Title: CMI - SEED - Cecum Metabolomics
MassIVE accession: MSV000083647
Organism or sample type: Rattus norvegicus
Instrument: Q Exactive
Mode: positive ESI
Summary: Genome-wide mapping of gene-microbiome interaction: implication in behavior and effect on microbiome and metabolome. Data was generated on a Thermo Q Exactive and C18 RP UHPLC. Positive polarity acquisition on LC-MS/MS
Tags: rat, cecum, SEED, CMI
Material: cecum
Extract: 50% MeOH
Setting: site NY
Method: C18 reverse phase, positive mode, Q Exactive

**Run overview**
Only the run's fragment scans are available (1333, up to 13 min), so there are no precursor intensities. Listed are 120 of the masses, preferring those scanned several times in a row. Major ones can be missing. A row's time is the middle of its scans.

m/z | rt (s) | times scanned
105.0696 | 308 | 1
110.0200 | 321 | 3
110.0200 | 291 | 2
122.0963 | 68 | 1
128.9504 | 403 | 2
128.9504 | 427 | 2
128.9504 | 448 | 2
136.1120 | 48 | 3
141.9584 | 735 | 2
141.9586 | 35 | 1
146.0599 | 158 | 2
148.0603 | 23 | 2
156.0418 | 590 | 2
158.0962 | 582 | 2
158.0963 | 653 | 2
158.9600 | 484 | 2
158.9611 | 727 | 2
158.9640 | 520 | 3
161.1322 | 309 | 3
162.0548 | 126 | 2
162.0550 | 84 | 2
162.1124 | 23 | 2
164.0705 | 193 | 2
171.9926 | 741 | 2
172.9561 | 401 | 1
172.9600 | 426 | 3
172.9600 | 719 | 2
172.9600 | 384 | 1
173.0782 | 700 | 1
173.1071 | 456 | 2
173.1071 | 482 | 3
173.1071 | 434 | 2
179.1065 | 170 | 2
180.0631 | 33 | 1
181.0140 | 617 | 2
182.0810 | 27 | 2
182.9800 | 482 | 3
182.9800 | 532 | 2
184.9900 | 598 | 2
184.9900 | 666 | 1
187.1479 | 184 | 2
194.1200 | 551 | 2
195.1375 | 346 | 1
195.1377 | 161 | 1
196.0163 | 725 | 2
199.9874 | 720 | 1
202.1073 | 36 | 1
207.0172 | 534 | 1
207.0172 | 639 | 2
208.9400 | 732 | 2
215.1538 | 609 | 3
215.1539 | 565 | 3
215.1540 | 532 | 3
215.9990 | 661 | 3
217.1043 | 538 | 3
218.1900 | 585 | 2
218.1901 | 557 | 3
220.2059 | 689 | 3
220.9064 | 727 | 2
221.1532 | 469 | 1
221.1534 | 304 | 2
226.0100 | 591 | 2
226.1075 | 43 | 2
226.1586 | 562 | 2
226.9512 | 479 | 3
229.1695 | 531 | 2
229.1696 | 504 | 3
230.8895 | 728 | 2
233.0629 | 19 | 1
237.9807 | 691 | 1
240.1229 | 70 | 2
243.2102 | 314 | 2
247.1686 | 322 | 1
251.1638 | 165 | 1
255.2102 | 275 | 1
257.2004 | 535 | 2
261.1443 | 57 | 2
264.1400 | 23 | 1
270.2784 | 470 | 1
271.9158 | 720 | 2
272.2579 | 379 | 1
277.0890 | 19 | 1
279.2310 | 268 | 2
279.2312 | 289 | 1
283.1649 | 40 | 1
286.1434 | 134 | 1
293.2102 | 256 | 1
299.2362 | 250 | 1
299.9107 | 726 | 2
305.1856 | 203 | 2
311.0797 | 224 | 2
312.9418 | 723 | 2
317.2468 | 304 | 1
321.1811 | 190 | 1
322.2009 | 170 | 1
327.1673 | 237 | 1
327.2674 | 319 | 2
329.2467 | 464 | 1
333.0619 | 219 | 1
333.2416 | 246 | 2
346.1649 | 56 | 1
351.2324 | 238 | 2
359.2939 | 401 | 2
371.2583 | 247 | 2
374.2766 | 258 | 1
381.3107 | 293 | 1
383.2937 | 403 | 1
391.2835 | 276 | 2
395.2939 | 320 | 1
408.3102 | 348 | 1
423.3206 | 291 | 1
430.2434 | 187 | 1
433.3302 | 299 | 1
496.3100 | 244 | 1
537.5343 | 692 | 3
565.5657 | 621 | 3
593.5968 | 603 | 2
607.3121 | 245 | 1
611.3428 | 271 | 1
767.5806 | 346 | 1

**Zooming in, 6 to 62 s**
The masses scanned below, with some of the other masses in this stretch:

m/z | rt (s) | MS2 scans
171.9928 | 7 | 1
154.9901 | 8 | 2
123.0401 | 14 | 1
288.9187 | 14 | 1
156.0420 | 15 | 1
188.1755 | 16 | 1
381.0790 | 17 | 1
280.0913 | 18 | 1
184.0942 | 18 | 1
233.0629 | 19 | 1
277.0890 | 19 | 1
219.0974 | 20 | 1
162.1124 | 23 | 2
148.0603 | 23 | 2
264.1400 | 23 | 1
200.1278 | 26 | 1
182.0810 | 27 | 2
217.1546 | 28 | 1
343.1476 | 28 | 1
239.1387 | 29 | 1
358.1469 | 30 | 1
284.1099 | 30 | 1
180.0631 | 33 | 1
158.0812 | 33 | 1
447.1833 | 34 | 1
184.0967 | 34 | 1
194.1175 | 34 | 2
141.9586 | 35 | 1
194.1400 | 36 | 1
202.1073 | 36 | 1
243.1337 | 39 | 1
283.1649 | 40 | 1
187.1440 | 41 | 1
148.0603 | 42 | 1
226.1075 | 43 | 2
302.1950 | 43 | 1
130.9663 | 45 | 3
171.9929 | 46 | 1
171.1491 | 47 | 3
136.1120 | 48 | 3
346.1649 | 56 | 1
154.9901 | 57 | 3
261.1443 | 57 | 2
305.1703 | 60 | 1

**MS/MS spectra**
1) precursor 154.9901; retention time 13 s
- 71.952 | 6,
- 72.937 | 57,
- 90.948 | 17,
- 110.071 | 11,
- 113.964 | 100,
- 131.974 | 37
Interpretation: Reads as inorganic or metal-containing ion. Confidence 0.80.

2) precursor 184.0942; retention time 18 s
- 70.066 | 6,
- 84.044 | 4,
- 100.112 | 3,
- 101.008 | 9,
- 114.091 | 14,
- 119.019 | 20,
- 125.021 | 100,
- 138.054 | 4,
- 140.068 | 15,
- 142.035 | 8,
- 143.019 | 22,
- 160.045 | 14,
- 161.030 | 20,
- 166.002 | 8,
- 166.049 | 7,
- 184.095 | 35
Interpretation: Tentatively Carnitine, C[N+](C)(C)CC(O)CC(=O)O (C7H15NO3, [M+Na]+). A better scan would help confirm this. Confidence 0.64.
Possible structures for C7H16NO3 [M+Na]+ (probability): Carnitine, C[N+](C)(C)CC(O)CC(=O)O, p=64%; something else, p=36%
Peaks: 70.066 = C4H8N+; 114.091 = C6H12NO+ (CH3NaO2 lost); 125.021 = C4H6NaO3+ (C3H9N lost); 140.068 = C5H11NNaO2+ (C2H4O lost); 184.095 = C7H15NNaO3+ (precursor)

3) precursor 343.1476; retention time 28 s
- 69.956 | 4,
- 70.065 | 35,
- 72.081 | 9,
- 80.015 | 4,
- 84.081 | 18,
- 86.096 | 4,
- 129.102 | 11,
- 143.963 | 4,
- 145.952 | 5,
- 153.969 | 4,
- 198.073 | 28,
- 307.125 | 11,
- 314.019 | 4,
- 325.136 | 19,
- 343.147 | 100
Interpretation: Losses from the precursor: H2O to 325.136. Low-mass fragments fit 129.102 C6H13N2O+, 86.096 C5H12N+, 84.081 C5H10N+, 72.081 C4H10N+, 70.065 C4H8N+. Formula candidates: C13H24N2NaO7+, score 0.09.

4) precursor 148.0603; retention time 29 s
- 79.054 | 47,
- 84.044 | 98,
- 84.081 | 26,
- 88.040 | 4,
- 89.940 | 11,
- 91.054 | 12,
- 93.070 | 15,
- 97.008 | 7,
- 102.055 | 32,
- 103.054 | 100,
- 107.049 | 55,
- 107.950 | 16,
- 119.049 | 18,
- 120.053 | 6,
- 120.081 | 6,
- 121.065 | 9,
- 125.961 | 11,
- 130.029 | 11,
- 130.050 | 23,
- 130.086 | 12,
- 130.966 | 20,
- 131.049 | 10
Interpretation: Ion formula C5H10NO4+; adduct and structure open. Some main peaks are unassigned, so the spectrum may be mixed.

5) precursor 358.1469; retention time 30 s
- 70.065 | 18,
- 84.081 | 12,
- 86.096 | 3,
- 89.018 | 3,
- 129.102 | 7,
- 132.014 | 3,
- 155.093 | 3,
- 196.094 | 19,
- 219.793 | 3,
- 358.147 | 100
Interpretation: Losses from the precursor: C6H10O5 to 196.094. Low-mass fragments fit 155.093 C6H11N4O+, 129.102 C6H13N2O+, 86.096 C5H12N+, 84.081 C5H10N+, 70.065 C4H8N+.

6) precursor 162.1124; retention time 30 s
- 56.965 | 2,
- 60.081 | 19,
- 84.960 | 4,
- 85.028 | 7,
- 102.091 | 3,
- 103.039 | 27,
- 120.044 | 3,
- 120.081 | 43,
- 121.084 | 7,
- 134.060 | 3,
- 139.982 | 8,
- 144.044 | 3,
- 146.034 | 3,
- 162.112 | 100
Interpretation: Appears at about the same time as scan 2, and the two masses fit one molecule, C7H15NO3, as [M+Na]+ there and [M+H]+ here. So this ion is probably C7H16NO3+.

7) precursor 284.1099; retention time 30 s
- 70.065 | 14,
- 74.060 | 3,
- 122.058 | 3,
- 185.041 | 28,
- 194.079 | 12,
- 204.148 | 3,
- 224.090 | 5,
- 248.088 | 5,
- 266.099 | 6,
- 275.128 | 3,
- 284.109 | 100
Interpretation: C11H19NNaO6+; most likely C11H19NO6 as [M+Na]+. No structure assigned. Confidence 0.96.
Peaks: 70.065 = C4H8N+; 74.060 = C3H8NO+; 122.058 = C5H9NNaO+; 185.041 = C6H10NaO5+ (C5H9NO lost); 194.079 = C8H13NNaO3+ (C3H6O3 lost); 224.090 = C9H15NNaO4+ (C2H4O2 lost); 266.099 = C11H17NNaO5+ (H2O lost); 284.109 = C11H19NNaO6+ (precursor)

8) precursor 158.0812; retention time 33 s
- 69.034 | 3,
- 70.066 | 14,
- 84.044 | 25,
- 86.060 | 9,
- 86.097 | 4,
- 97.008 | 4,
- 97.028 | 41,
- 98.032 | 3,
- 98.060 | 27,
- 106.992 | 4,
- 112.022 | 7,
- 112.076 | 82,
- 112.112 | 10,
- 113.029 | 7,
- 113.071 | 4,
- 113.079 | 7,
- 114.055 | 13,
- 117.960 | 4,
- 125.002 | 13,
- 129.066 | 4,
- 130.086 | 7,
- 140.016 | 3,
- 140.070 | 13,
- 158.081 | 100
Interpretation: Ion formula C7H12NO3+; adduct and structure open. Confidence 1.00.
Possible structures (probability): 2-(ethylamino)pentanedioic acid, CCNC(CCC(=O)O)C(=O)O as [M+H-H2O]+, p=10%; 1-ethyl-5-oxopyrrolidine-2-carboxylic acid, CCN1C(=O)CCC1C(=O)O as [M+H]+, p=6%; something else, p=84%
Peaks: 70.066 = C4H8N+ (C3H4O3 lost); 84.044 = C4H6NO+ (C3H6O2 lost); 86.060 = C4H8NO+ (C3H4O2 lost); 86.097 = C5H12N+ (C2O3 lost); 97.028 = C5H5O2+ (C2H7NO lost); 98.060 = C5H8NO+ (C2H4O2 lost); 112.076 = C6H10NO+ (CH2O2 lost); 114.055 = C5H8NO2+ (C2H4O lost); 130.086 = C6H12NO2+ (CO lost); 140.070 = C7H10NO2+ (H2O lost); 158.081 = C7H12NO3+ (precursor)

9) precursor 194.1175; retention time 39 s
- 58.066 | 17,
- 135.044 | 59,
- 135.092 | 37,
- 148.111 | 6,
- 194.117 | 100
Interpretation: C11H16NO2+; most likely C11H16NO2 as [M]+. No structure assigned. Confidence 0.75.
Possible structures for C11H16NO2 [M]+ (probability): (4-carboxyphenyl)methyl-trimethylazanium, C[N+](C)(C)Cc1ccc(C(=O)O)cc1, p=42%; (3-carboxyphenyl)methyl-trimethylazanium, C[N+](C)(C)Cc1cccc(C(=O)O)c1, p=4%; something else, p=54%
Peaks: 58.066 = C3H8N+; 135.044 = C8H7O2+ (C3H9N lost); 148.111 = C10H14N+ (CH2O2 lost); 194.117 = C11H16NO2+ (precursor)

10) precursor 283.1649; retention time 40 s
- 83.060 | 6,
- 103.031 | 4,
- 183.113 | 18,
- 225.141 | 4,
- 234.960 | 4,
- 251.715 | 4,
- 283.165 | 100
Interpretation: Best ion formula, uncertain: C14H23N2O4+. Another ion of the same compound would help confirm this. Confidence 0.79.
Peaks: 83.060 = C4H7N2+; 183.113 = C9H15N2O2+; 283.165 = C14H23N2O4+ (precursor)

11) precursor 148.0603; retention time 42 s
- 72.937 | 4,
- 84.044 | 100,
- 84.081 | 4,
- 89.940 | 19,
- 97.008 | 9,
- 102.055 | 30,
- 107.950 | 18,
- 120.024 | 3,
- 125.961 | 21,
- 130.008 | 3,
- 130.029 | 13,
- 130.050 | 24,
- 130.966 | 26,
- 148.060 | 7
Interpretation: Tentatively glutamic acid, NC(CCC(=O)O)C(=O)O (C5H9NO4, [M+H]+). Confidence 0.65. Likely class: Carboxylic acids and derivatives.
Possible structures for C5H9NO4 [M+H]+ (probability): glutamic acid, NC(CCC(=O)O)C(=O)O, p=65%; something else, p=35%
Peaks: 84.044 = C4H6NO+ (CH2O2 + H2O lost); 102.055 = C4H8NO2+ (CH2O2 lost); 130.050 = C5H8NO3+ (H2O lost); 148.060 = C5H10NO4+ (precursor)

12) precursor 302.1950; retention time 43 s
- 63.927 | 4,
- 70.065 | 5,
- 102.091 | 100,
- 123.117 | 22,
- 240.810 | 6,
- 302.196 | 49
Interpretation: Best ion formula, uncertain: C15H28NO5+. Confidence 0.67.
Possible structures for C15H27NO5 [M+H]+ (probability): CC1(C)CC(OC(=O)CCC(=O)O)CC(C)(C)N1CCO, p=12%; something else, p=88%
Peaks: 70.065 = C4H8N+; 102.091 = C5H12NO+; 123.117 = C9H15+; 302.196 = C15H28NO5+ (precursor)

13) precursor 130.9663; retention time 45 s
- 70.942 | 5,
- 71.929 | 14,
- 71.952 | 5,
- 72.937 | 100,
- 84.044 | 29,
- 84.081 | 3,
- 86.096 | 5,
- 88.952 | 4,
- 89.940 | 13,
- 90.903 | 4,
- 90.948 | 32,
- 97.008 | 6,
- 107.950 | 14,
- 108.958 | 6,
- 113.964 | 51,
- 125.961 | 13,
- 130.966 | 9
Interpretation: Reads as inorganic or metal-containing ion. Confidence 0.80.

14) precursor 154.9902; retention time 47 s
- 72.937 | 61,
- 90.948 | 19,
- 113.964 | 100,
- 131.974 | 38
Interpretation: Reads as inorganic or metal-containing ion. Confidence 0.80.

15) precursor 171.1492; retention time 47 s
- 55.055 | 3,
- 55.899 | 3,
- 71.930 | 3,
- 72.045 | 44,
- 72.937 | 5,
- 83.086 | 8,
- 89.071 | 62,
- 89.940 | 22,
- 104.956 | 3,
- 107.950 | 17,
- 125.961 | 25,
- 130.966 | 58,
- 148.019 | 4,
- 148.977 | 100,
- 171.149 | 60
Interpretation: Best ion formula, uncertain: C9H19N2O+. Some main peaks are unassigned, so the spectrum may be mixed.

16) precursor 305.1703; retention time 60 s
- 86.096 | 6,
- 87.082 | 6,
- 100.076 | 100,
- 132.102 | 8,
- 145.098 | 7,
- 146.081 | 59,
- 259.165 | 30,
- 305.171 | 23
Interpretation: C13H25N2O6+; most likely C13H24N2O6 as [M+H]+. No structure assigned. Confidence 0.98. Likely class: Carboxylic acids and derivatives.
Possible structures for C13H24N2O6 [M+H]+ (probability): CCC(C)C(NC(=O)C(NC(C)C(=O)O)C(C)O)C(=O)O (in silico), p=5%; CCC(C)C(NC(=O)C(C)NC(C(=O)O)C(C)O)C(=O)O (in silico), p=5%; something else, p=90%
Peaks: 86.096 = C5H12N+; 100.076 = C5H10NO+; 132.102 = C6H14NO2+; 145.098 = C6H13N2O2+; 146.081 = C6H12NO3+; 259.165 = C12H23N2O4+ (CH2O2 lost); 305.171 = C13H25N2O6+ (precursor)

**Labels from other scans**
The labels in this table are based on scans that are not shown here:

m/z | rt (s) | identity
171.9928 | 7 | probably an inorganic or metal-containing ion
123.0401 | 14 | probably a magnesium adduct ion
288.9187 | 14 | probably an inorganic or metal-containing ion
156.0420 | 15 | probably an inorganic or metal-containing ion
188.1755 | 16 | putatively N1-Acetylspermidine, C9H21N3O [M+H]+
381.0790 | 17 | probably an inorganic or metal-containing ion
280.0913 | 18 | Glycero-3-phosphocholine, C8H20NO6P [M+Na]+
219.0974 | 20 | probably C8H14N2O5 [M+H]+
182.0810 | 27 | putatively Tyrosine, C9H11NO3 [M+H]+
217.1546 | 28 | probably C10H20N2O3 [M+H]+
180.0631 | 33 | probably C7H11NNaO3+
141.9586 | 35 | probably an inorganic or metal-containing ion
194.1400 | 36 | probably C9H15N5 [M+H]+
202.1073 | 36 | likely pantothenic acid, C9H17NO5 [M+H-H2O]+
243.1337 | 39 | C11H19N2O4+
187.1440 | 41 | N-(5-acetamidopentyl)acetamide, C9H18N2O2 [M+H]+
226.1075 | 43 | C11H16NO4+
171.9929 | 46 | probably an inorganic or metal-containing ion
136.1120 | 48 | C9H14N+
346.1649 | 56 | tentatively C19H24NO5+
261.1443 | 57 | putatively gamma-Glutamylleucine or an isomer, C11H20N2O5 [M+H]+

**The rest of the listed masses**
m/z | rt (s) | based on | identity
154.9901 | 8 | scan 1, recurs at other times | probably an inorganic or metal-containing ion (perhaps background, or a peak's tail)
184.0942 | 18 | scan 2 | tentatively Carnitine, C7H15NO3 [M+Na]+
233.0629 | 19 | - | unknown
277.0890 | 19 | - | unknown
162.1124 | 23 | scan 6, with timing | probably [M+H]+ of the molecule that gives 184.0942 (tentatively Carnitine)
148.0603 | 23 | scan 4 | probably C5H10NO4+ (the spectrum may be mixed)
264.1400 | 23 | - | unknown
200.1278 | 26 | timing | probably [M+H-NH3]+ of the molecule that gives 217.1546 (C10H20N2O3)
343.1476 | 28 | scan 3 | unknown
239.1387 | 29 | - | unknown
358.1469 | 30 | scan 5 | unknown
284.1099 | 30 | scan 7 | probably C11H19NO6 [M+Na]+
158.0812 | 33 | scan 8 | C7H12NO3+
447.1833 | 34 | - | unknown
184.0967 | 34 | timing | probably [M+H-2H2O]+ of the molecule that gives 202.1073 (likely pantothenic acid)
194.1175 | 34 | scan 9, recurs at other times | probably C11H16NO2 [M]+ (perhaps background, or a peak's tail)
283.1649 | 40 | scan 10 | tentatively C14H23N2O4+
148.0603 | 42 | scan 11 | tentatively glutamic acid, C5H9NO4 [M+H]+
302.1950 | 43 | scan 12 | tentatively C15H28NO5+
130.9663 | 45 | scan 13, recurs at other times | probably an inorganic or metal-containing ion (perhaps background, or a peak's tail)
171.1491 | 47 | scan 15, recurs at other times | tentatively C9H19N2O+ (the spectrum may be mixed) (perhaps background, or a peak's tail)
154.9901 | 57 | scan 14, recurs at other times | probably an inorganic or metal-containing ion (perhaps background, or a peak's tail)
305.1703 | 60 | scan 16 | probably C13H24N2O6 [M+H]+

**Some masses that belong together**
- At 18 s, 2 masses probably come from one molecule, tentatively Carnitine (C7H15NO3): 184.0942 [M+Na]+ and 162.1124 [M+H]+.
- At 28 s, 2 masses probably come from one molecule, C10H20N2O3: 217.1546 [M+H]+ and 200.1278 [M+H-NH3]+.
- At 36 s, 2 masses probably come from one molecule, likely pantothenic acid (C9H17NO5): 202.1073 [M+H-H2O]+ and 184.0967 [M+H-2H2O]+.